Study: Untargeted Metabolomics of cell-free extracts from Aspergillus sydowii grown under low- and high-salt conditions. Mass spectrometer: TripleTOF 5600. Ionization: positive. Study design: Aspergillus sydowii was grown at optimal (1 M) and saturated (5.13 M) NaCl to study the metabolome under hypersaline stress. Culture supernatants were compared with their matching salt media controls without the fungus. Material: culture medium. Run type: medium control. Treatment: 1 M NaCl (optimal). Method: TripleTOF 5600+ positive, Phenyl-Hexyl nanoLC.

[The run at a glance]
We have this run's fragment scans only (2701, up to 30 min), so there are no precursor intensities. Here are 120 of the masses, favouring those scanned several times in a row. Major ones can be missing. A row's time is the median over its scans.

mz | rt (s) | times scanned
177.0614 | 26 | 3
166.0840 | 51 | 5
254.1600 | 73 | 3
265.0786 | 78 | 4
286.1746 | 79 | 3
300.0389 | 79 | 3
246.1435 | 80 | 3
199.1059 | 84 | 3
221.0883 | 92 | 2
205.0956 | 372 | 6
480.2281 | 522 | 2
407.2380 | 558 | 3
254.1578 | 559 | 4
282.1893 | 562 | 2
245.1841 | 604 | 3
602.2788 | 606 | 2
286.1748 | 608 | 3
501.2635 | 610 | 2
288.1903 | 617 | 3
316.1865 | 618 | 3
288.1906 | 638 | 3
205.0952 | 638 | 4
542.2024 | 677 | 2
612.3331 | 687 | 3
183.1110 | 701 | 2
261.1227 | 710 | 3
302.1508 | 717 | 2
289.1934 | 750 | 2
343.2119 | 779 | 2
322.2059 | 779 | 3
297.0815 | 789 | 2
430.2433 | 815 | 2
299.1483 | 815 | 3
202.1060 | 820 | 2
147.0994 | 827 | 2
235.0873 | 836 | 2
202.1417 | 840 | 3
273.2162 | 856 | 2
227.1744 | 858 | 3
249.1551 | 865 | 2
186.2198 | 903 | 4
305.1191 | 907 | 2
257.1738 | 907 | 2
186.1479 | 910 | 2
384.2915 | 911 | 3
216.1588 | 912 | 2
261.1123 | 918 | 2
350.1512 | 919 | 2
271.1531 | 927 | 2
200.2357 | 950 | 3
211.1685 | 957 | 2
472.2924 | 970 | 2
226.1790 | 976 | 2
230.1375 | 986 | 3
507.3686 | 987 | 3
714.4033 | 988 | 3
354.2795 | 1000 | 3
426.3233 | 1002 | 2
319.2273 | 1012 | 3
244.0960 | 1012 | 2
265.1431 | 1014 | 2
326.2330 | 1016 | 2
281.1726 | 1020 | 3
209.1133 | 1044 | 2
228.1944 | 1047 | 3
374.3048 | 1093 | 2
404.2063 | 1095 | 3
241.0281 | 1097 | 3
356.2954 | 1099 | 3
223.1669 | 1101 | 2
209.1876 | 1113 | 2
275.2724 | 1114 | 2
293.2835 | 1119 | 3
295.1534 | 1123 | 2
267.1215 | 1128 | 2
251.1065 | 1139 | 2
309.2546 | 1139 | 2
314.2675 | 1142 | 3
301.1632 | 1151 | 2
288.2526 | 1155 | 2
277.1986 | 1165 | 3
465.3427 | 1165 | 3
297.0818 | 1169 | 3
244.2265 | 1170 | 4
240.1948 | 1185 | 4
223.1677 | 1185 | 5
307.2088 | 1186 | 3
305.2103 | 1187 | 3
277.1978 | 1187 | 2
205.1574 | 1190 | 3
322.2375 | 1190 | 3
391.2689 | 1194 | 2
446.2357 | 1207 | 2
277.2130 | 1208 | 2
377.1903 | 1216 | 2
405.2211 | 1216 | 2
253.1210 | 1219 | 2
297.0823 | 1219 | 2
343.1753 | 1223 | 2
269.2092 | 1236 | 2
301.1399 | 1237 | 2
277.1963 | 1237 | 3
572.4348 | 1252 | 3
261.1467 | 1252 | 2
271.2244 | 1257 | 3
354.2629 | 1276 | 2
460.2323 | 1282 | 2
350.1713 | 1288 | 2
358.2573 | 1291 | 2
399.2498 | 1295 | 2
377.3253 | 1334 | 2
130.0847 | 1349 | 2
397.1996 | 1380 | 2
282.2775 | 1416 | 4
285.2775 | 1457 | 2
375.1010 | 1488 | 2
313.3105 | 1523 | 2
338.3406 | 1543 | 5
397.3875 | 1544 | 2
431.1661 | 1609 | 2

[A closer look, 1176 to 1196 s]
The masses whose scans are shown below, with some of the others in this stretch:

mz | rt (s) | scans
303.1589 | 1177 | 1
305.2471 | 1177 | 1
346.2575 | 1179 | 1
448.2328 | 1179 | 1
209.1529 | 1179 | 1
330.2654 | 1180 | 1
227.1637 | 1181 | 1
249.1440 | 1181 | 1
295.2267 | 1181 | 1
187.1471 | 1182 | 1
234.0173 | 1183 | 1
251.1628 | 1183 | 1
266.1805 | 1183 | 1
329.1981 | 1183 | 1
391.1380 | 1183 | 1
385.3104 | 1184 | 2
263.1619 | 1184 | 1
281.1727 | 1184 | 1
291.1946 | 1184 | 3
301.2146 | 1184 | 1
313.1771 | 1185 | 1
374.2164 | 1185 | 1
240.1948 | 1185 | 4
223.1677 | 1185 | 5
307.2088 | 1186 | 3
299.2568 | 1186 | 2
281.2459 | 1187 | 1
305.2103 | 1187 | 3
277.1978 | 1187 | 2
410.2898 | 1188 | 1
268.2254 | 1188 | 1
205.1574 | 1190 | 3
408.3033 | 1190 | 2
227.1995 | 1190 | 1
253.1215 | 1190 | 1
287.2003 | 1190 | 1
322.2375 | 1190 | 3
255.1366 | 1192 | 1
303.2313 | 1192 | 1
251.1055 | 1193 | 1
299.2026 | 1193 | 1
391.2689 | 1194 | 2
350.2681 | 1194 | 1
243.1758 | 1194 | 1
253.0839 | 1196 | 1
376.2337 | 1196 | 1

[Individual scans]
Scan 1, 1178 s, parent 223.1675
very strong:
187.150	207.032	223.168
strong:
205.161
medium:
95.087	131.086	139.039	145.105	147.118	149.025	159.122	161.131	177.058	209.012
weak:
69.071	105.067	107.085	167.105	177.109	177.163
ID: Ion C14H23O2+, likely [M+H]+ of C14H22O2; structure open.

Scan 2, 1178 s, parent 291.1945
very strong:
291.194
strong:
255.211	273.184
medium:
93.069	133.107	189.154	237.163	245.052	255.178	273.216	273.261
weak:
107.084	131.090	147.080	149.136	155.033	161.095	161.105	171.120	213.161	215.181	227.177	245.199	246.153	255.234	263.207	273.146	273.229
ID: The ion is C18H27O3+. (p = 0.95).
Assigned peaks:
  291.194 C18H27O3+ (precursor)
  273.184 C18H25O2+ loss of H2O
  255.178 C18H23O+ loss of 2 H2O
  237.163 C18H21+ loss of 3 H2O
  215.181 C16H23+ loss of C2H4O3
  161.095 C11H13O+
  147.080 C10H11O+
  107.084 C8H11+
  93.069 C7H9+
Structure candidates for C18H26O3 [M+H]+, most likely first:
  CC12CCC3C4CCC(=O)C=C4C(O)CC3C1CCC2O 4%
  CC12CCC3C(CCC4=CC(=O)CCC43O)C1CC(O)C2 4%
  CC12CC(O)C3C4CCC(=O)C=C4CCC3C1CCC2O 3%
  other 89%

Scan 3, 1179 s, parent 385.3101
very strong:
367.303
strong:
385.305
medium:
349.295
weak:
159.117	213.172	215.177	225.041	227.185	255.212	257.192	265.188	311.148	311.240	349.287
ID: Best ion formula, uncertain: C26H41O2+. (p = 0.57).
Assigned peaks:
  367.303 C26H39O+ loss of H2O
  349.287 C26H37+ loss of 2 H2O
  311.240 C22H31O+ loss of C4H10O
  159.117 C12H15+

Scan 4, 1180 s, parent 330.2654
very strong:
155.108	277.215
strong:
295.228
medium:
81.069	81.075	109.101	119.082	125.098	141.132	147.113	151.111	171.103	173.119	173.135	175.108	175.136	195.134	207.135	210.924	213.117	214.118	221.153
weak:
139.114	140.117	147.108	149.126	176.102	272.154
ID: Ion C18H36NO4+, likely [M+NH4]+ of C18H32O4; structure open. (p = 0.77).
Assigned peaks:
  295.228 C18H31O3+ loss of H2O + NH3
  277.215 C18H29O2+ loss of 2 H2O + NH3
  173.135 C13H17+
  173.119 C9H17O3+
  171.103 C9H15O3+
  155.108 C9H15O2+
  151.111 C10H15O+
  139.114 C9H15O+
  125.098 C8H13O+
  109.101 C8H13+
  81.069 C6H9+

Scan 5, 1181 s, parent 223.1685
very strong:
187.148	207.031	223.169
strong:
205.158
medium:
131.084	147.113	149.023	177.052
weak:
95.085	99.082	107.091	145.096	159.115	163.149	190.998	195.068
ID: Ion C14H23O2+, likely [M+H]+ of C14H22O2; structure open. (p = 0.85).
Assigned peaks:
  223.169 C14H23O2+ (precursor)
  205.158 C14H21O+ loss of H2O
  187.148 C14H19+ loss of 2 H2O
  163.149 C12H19+ loss of C2H4O2
  95.085 C7H11+

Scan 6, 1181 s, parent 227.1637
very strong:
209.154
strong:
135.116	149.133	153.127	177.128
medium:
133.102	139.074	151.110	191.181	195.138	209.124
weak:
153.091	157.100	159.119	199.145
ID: Tentatively Methyl dihydrojasmonate, CCCCCC1C(=O)CCC1CC(=O)OC (C13H22O3, [M+H]+). (p = 0.67).
Assigned peaks:
  209.154 C13H21O2+ loss of H2O
  195.138 C12H19O2+ loss of CH4O
  177.128 C12H17O+
  159.119 C12H15+
  153.127 C10H17O+ loss of C3H6O2
  153.091 C9H13O2+ loss of C4H10O
  149.133 C11H17+ loss of C2H6O3
  139.074 C8H11O2+ loss of C5H12O
  135.116 C10H15+ loss of C3H8O3
  133.102 C10H13+
Structure candidates for C13H22O3 [M+H]+, most likely first:
  Methyl dihydrojasmonate, CCCCCC1C(=O)CCC1CC(=O)OC 67%
  CCCCC1OC2CC(CC(=O)OC)C1C2 5%
  other 28%

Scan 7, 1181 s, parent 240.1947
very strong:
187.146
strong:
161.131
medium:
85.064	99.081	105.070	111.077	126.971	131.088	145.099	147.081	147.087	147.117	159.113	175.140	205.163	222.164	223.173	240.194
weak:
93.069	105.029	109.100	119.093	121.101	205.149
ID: Appears at about the same time as scan 1, and the two masses fit one molecule, C14H22O2, as [M+H]+ there and [M+NH4]+ here. The ion is then C14H26NO2+.

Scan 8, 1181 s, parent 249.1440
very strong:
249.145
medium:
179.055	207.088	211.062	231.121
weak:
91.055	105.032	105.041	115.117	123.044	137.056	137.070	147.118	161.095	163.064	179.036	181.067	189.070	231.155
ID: Appears at about the same time as scan 6, and the two masses fit one molecule, C13H22O3, as [M+H]+ there and [M+Na]+ here. So this ion is probably C13H22NaO3+.

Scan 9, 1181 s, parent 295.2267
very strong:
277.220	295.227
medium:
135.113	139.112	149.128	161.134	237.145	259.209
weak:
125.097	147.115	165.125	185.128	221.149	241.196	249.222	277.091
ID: The ion is C18H31O3+. (p = 0.99). Class: Fatty Acyls.
Assigned peaks:
  295.227 C18H31O3+ (precursor)
  277.220 C18H29O2+ loss of H2O
  259.209 C18H27O+ loss of 2 H2O
  249.222 C17H29O+ loss of CH2O2
  241.196 C18H25+ loss of 3 H2O
  161.134 C12H17+
  139.112 C9H15O+

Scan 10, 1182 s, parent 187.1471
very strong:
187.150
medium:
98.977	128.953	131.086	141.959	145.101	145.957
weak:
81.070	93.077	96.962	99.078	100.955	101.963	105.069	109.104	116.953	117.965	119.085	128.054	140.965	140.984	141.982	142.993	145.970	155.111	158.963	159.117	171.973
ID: The ion is C14H19+. May be an in-source fragment.

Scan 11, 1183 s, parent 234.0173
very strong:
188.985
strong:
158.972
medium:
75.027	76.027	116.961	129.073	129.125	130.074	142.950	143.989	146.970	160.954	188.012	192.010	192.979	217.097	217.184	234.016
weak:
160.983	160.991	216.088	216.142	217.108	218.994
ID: Likely inorganic or metal-containing ion. (p = 0.80)

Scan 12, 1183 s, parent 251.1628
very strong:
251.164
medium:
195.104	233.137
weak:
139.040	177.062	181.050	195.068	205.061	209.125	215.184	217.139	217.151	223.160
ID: Best ion formula, uncertain: C15H23O3+. (p = 0.51).
Assigned peaks:
  251.164 C15H23O3+ (precursor)
  195.104 C11H15O3+ loss of C4H8
  139.040 C7H7O3+
Structure candidates for C15H22O3 [M+H]+, most likely first:
  3,5-Di-Tert-Butyl-4-Hydroxybenzoic Acid, CC(C)(C)c1cc(C(=O)O)cc(C(C)(C)C)c1O 24%
  other 76%

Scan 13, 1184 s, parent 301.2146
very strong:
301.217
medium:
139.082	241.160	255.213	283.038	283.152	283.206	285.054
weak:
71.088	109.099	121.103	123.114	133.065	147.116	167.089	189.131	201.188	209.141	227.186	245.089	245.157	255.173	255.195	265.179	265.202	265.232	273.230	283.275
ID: Best ion formula, uncertain: C20H29O2+.

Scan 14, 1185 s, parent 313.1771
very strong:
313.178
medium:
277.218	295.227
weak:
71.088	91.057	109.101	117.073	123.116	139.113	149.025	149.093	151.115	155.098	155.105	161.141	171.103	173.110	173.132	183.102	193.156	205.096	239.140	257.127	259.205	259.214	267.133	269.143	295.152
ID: The ion is C18H26NaO3+. Another ion of the same compound would help confirm this.

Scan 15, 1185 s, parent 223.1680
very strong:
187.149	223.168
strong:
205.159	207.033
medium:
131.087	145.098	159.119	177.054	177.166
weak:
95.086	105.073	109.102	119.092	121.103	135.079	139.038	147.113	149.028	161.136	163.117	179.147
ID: Ion C14H23O2+, likely [M+H]+ of C14H22O2; structure open. (p = 0.83).
Assigned peaks:
  223.168 C14H23O2+ (precursor)
  205.159 C14H21O+ loss of H2O
  187.149 C14H19+ loss of 2 H2O
  177.166 C13H21+ loss of CH2O2
  159.119 C12H15+

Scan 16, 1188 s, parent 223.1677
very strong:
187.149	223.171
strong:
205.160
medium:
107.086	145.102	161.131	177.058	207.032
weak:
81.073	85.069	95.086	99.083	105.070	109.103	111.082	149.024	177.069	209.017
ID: Ion C14H23O2+, likely [M+H]+ of C14H22O2; structure open. (p = 0.83).
Assigned peaks:
  223.171 C14H23O2+ (precursor)
  205.160 C14H21O+ loss of H2O
  187.149 C14H19+ loss of 2 H2O
  145.102 C11H13+
  107.086 C8H11+
  95.086 C7H11+

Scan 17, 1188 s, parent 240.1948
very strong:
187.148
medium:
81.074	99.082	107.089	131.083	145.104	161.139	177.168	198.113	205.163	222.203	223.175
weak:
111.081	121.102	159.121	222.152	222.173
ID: Elutes with scan 1, and the two masses fit one molecule, C14H22O2, as [M+H]+ there and [M+NH4]+ here. The ion is then C14H26NO2+.
Assigned peaks:
  187.148 C14H19+ loss of 2 H2O + NH3
  145.104 C11H13+
  121.102 C9H13+
  99.082 C6H11O+

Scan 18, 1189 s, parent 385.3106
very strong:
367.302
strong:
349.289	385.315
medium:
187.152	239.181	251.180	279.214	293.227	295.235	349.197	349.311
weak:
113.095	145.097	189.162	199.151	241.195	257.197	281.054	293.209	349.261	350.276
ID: Best ion formula, uncertain: C26H41O2+. (p = 0.59).
Assigned peaks:
  385.315 C26H41O2+ (precursor)
  367.302 C26H39O+ loss of H2O
  349.289 C26H37+ loss of 2 H2O
  241.195 C18H25+
  239.181 C18H23+

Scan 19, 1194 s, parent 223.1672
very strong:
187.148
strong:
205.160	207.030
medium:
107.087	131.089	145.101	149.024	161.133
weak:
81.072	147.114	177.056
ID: Ion C14H23O2+, likely [M+H]+ of C14H22O2; structure open. (p = 0.83).
Assigned peaks:
  205.160 C14H21O+ loss of H2O
  187.148 C14H19+ loss of 2 H2O
  161.133 C12H17+ loss of C2H6O2
  145.101 C11H13+
  107.087 C8H11+

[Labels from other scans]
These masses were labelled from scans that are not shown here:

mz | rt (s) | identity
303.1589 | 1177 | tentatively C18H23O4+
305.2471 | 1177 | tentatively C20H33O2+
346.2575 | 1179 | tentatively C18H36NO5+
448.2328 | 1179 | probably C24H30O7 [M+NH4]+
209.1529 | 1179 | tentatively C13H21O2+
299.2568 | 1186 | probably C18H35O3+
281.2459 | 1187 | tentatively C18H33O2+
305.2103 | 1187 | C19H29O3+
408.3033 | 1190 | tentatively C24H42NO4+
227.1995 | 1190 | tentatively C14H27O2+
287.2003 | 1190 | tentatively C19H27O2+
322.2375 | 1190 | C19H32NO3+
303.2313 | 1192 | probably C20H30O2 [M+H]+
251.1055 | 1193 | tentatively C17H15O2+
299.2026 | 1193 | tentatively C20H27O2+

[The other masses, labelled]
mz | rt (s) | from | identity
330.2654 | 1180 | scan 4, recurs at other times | probably C18H32O4 [M+NH4]+ (perhaps background, or a peak's tail)
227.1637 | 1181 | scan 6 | tentatively Methyl dihydrojasmonate, C13H22O3 [M+H]+
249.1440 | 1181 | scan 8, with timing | probably [M+Na]+ of the molecule that gives 227.1637 (tentatively Methyl dihydrojasmonate)
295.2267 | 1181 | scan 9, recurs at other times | C18H31O3+ (perhaps background, or a peak's tail)
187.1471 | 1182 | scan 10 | probably C14H19+
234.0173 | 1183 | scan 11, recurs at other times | probably an inorganic or metal-containing ion (perhaps background, or a peak's tail)
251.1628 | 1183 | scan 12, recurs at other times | tentatively C15H23O3+ (perhaps background, or a peak's tail)
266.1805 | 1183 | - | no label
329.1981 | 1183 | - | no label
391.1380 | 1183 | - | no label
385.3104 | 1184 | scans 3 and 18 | tentatively C26H41O2+
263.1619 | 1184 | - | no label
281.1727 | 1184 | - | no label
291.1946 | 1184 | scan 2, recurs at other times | C18H27O3+ (perhaps background, or a peak's tail)
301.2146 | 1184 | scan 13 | tentatively C20H29O2+
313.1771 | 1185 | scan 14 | probably C18H26NaO3+
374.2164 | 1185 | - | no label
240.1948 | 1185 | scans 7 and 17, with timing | probably [M+NH4]+ of the molecule that gives 223.1677 (C14H22O2)
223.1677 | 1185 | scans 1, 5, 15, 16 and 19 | probably C14H22O2 [M+H]+
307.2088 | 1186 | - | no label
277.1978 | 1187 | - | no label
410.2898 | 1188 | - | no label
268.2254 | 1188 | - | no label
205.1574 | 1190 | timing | probably [M+H-H2O]+ of the molecule that gives 223.1677 (C14H22O2)
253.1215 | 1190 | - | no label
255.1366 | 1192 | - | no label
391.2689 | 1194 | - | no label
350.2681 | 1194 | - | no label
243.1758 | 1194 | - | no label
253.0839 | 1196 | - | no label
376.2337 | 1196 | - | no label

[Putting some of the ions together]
- At 1181 s, 2 masses probably come from one molecule, tentatively Methyl dihydrojasmonate (C13H22O3): 227.1637 [M+H]+ and 249.1440 [M+Na]+.
- At 1185 s, 3 masses probably come from one molecule, C14H22O2: 223.1677 [M+H]+, 240.1948 [M+NH4]+ and 205.1574 [M+H-H2O]+.